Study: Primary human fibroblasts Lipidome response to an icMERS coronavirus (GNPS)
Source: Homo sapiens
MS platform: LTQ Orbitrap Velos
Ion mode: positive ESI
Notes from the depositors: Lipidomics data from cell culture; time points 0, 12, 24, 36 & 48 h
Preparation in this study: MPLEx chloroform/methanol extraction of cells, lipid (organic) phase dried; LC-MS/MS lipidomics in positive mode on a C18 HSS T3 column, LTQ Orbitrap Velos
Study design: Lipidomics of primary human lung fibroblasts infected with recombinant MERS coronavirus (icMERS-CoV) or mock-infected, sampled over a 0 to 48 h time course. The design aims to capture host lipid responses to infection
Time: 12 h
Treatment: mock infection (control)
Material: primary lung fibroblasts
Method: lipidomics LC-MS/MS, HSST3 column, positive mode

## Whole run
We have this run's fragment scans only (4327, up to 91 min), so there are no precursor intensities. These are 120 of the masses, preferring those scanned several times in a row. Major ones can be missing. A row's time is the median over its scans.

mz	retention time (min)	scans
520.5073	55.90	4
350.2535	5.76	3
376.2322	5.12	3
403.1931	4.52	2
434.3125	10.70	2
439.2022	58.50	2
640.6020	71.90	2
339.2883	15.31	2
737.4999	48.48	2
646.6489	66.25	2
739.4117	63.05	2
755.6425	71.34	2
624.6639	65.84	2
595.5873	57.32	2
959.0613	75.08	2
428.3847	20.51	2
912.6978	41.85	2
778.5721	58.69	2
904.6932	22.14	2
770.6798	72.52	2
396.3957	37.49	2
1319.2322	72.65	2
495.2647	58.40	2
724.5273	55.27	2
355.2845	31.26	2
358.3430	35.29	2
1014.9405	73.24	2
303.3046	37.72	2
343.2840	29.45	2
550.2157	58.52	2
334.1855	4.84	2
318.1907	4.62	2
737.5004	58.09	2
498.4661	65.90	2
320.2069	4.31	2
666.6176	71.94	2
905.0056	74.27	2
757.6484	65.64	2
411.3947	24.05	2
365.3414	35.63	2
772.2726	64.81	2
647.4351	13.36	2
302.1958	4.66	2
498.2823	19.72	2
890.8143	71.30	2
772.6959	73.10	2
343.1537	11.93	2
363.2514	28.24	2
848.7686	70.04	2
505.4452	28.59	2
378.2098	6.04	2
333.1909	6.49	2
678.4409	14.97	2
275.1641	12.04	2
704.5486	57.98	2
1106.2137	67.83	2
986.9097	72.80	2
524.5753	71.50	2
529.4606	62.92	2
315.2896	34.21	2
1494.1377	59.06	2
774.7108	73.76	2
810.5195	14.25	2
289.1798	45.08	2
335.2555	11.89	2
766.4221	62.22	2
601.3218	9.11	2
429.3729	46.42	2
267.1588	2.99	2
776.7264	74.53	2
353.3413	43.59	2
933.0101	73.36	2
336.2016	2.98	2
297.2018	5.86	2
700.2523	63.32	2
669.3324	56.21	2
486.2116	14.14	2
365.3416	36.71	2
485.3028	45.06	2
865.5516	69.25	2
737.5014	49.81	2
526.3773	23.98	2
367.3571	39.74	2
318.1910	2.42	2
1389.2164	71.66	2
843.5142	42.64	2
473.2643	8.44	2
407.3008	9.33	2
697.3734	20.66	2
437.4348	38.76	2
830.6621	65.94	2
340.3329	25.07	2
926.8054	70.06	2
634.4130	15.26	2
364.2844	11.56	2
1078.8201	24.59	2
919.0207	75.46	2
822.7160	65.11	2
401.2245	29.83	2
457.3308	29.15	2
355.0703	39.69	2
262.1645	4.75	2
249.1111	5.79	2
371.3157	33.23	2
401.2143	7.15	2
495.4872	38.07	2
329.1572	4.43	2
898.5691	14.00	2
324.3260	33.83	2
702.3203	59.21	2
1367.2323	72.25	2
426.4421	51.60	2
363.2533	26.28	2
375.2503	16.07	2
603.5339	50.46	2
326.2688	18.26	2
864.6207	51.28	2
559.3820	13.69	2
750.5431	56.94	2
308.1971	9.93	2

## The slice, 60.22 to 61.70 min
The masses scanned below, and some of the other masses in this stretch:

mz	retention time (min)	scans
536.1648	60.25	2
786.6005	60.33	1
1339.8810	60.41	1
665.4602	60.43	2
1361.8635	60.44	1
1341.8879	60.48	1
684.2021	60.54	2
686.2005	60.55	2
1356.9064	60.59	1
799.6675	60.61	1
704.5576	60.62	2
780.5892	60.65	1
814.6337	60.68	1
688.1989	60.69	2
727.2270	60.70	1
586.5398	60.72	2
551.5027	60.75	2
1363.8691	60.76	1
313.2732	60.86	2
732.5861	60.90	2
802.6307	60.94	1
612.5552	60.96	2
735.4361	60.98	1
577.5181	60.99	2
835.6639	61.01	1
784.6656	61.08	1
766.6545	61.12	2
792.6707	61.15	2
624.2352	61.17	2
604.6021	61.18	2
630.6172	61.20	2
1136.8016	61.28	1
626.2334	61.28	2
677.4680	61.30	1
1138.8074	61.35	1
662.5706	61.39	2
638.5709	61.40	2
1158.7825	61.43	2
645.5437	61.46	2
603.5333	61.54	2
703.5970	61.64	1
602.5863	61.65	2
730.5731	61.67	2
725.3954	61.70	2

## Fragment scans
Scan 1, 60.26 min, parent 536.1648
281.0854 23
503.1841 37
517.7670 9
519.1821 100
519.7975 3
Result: Reads as siloxane background ion. This scan alone may not settle the call. Estimated probability 0.93.

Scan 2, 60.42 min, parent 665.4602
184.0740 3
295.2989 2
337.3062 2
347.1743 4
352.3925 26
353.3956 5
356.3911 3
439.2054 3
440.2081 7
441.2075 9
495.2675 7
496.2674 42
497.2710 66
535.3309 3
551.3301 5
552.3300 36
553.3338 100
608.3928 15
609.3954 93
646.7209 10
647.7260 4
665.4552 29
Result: Best ion formula, uncertain: C42H64O4P+. What was isolated is the M+2 isotope of that ion.

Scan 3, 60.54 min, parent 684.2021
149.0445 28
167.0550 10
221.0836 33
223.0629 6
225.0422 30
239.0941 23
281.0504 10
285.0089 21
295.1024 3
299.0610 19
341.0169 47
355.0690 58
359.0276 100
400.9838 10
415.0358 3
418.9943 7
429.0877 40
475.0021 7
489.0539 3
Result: Reads as siloxane background ion. Estimated probability 0.95.

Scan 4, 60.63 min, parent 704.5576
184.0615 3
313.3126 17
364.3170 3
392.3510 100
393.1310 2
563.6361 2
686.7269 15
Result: [M+H]+ of PE O-34:1, C39H78NO7P. This scan alone may not settle the call. Estimated probability 0.93.
Fragment ions: 392.3510 C25H46NO2+

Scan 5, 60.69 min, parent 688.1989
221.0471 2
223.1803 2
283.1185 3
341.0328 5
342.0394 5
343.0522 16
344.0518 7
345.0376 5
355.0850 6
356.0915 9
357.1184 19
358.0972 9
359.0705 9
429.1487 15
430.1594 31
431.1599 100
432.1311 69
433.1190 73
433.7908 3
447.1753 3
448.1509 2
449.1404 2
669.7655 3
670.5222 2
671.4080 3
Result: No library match. Tentative formulas, best first: C29H39NO16P+, score 0.11.

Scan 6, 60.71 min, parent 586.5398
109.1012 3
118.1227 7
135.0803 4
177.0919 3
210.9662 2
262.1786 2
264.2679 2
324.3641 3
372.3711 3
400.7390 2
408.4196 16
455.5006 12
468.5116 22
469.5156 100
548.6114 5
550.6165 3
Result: Best ion formula, uncertain: C35H72NO5+. This scan alone may not settle the call.

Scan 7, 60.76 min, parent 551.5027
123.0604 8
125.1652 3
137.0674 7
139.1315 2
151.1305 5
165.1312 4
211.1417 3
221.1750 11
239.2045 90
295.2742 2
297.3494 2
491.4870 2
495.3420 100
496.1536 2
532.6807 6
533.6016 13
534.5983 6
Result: The ion is C35H67O4+. This scan alone may not settle the call.

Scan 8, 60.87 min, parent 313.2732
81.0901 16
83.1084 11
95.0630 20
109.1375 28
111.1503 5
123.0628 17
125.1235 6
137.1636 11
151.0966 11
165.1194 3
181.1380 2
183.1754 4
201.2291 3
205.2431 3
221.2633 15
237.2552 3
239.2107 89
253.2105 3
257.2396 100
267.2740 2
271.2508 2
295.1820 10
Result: The ion is C19H37O3+. This scan alone may not settle the call. Much of the strong signal is not assigned to this ion.

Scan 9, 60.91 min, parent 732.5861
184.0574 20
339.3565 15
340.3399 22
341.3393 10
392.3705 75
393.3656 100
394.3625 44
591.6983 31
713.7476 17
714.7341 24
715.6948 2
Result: Best ion formula, uncertain: C41H83NO7P+. This scan alone may not settle the call. Much of the strong signal is not assigned to this ion.

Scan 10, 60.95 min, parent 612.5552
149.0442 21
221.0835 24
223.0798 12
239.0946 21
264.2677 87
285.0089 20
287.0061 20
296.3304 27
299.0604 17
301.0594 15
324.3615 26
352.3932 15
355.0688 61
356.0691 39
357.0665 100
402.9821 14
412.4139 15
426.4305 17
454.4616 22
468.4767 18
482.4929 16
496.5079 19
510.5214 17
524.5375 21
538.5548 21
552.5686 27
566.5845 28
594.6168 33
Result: Best ion formula, uncertain: C37H74NO5+. This scan alone may not settle the call.

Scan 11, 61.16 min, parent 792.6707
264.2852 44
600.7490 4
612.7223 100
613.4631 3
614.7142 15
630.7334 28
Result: The ion is C48H90NO7+. This scan alone may not settle the call. Much of the strong signal is not assigned to this ion.

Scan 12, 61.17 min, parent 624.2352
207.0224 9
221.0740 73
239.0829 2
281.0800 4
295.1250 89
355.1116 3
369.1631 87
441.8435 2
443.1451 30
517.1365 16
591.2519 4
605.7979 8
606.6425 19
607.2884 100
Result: Reads as siloxane background ion. This scan alone may not settle the call. Estimated probability 0.93.

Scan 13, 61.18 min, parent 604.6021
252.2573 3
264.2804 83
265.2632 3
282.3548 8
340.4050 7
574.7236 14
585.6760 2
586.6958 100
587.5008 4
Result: The ion is C40H78NO2+. This scan alone may not settle the call. Much of the strong signal is not assigned to this ion.

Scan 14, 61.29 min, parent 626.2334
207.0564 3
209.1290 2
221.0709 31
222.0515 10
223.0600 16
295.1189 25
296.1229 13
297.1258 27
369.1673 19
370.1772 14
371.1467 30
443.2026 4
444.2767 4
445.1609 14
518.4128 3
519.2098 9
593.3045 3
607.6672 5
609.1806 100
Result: Reads as siloxane background ion. This scan alone may not settle the call. Estimated probability 0.93.

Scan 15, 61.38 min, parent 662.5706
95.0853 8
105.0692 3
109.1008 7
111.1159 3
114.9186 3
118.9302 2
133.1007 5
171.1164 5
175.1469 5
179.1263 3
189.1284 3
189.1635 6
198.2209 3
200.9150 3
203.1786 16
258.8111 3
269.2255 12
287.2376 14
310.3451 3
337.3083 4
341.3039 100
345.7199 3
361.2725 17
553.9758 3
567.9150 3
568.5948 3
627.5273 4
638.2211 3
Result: DG 18:0_20:4, C41H72O5, [M+NH4]+; diacylglycerol by its class-specific fragments.
Fragment ions: 361.2725 C23H37O3+; 341.3039 C21H41O3+; 287.2376 C20H31O+; 269.2255 C20H29+; 203.1786 C15H23+; 189.1635 C14H21+; 175.1469 C13H19+; 171.1164 C13H15+; 133.1007 C10H13+; 109.1008 C8H13+; 95.0853 C7H11+

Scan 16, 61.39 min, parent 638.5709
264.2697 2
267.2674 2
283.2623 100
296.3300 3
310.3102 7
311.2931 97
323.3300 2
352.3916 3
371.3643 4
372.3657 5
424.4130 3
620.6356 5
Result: Best ion formula, uncertain: C39H76NO5+.
Fragment ions: 311.2931 C20H39O2+; 310.3102 C20H40NO+; 283.2623 C18H35O2+

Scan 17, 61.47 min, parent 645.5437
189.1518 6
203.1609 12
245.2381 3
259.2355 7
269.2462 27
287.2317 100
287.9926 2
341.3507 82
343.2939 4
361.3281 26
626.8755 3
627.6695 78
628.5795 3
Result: Appears at about the same time as scan 15, and together they fit one molecule, C41H72O5, as [M+NH4]+ there and [M+H]+ here. So this ion is probably C41H73O5+.

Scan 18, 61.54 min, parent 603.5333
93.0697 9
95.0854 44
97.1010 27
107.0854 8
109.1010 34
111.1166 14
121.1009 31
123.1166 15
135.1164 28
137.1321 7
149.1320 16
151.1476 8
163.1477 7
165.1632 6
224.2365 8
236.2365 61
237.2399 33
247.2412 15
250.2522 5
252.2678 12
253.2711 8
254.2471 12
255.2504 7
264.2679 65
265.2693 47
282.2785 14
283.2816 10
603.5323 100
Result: The ion is C39H71O4+. This scan alone may not settle the call.

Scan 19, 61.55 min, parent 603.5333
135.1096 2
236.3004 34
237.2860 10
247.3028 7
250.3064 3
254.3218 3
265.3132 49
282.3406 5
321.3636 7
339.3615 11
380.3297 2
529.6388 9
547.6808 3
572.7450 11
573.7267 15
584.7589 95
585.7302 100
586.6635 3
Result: Best ion formula, uncertain: C39H71O4+. This scan alone may not settle the call. Much of the strong signal is not assigned to this ion.

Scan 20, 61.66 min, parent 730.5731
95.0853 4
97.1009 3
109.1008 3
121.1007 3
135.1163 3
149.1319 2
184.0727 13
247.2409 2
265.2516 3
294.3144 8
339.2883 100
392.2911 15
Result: The ion is C41H81NO7P+. Estimated probability 1.00.
Fragment ions: 392.2911 C20H43NO4P+; 339.2883 C21H39O3+; 294.3144 C20H40N+; 184.0727 C5H15NO4P+

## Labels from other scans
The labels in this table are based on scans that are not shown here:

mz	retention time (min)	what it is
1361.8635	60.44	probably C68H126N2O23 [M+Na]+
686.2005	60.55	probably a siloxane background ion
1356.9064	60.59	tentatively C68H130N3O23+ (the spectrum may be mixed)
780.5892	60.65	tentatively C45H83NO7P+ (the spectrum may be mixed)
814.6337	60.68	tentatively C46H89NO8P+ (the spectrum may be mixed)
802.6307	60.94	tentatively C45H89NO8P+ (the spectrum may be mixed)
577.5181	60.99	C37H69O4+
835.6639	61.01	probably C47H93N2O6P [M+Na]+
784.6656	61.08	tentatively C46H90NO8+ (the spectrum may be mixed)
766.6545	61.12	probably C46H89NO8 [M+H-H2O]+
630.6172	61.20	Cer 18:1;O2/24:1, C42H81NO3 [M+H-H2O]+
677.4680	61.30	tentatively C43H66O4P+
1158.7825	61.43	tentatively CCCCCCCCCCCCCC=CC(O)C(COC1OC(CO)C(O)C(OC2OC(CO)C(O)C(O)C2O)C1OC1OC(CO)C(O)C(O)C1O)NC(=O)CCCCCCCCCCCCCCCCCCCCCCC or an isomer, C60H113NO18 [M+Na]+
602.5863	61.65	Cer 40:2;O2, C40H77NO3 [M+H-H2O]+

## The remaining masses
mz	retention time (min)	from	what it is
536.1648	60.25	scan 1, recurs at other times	probably a siloxane background ion (perhaps background, or a peak's tail)
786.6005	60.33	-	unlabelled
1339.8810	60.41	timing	probably [M+H]+ of the molecule that gives 1361.8635 (C68H126N2O23)
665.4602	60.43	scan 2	perhaps an isotope peak of C42H64O4P+
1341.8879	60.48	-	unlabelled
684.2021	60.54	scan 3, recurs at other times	probably a siloxane background ion (perhaps background, or a peak's tail)
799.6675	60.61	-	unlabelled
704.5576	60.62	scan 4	likely PE O-34:1, C39H78NO7P [M+H]+
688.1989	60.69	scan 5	unlabelled
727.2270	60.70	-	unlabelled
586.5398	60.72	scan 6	tentatively C35H72NO5+
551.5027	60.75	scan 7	probably C35H67O4+
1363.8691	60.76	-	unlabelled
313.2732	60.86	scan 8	probably C19H37O3+ (the spectrum may be mixed)
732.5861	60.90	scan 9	tentatively C41H83NO7P+ (the spectrum may be mixed)
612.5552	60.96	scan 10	tentatively C37H74NO5+
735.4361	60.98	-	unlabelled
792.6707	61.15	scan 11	probably C48H90NO7+ (the spectrum may be mixed)
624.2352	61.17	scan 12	probably a siloxane background ion
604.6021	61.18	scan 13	probably C40H78NO2+ (the spectrum may be mixed)
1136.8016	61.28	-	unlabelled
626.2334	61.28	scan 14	probably a siloxane background ion
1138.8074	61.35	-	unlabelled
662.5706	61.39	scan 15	DG 18:0_20:4, C41H72O5 [M+NH4]+
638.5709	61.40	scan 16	tentatively C39H76NO5+
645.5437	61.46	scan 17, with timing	probably [M+H]+ of the molecule that gives 662.5706 (DG 18:0_20:4)
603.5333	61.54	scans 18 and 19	probably C39H71O4+
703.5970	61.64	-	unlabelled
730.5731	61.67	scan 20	C41H81NO7P+
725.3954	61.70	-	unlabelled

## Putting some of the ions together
- At 60.44 min, 2 masses probably come from one molecule, C68H126N2O23: 1361.8635 [M+Na]+ and 1339.8810 [M+H]+.
- At 61.39 min, 2 masses probably come from one molecule, DG 18:0_20:4 (C41H72O5): 662.5706 [M+NH4]+ and 645.5437 [M+H]+.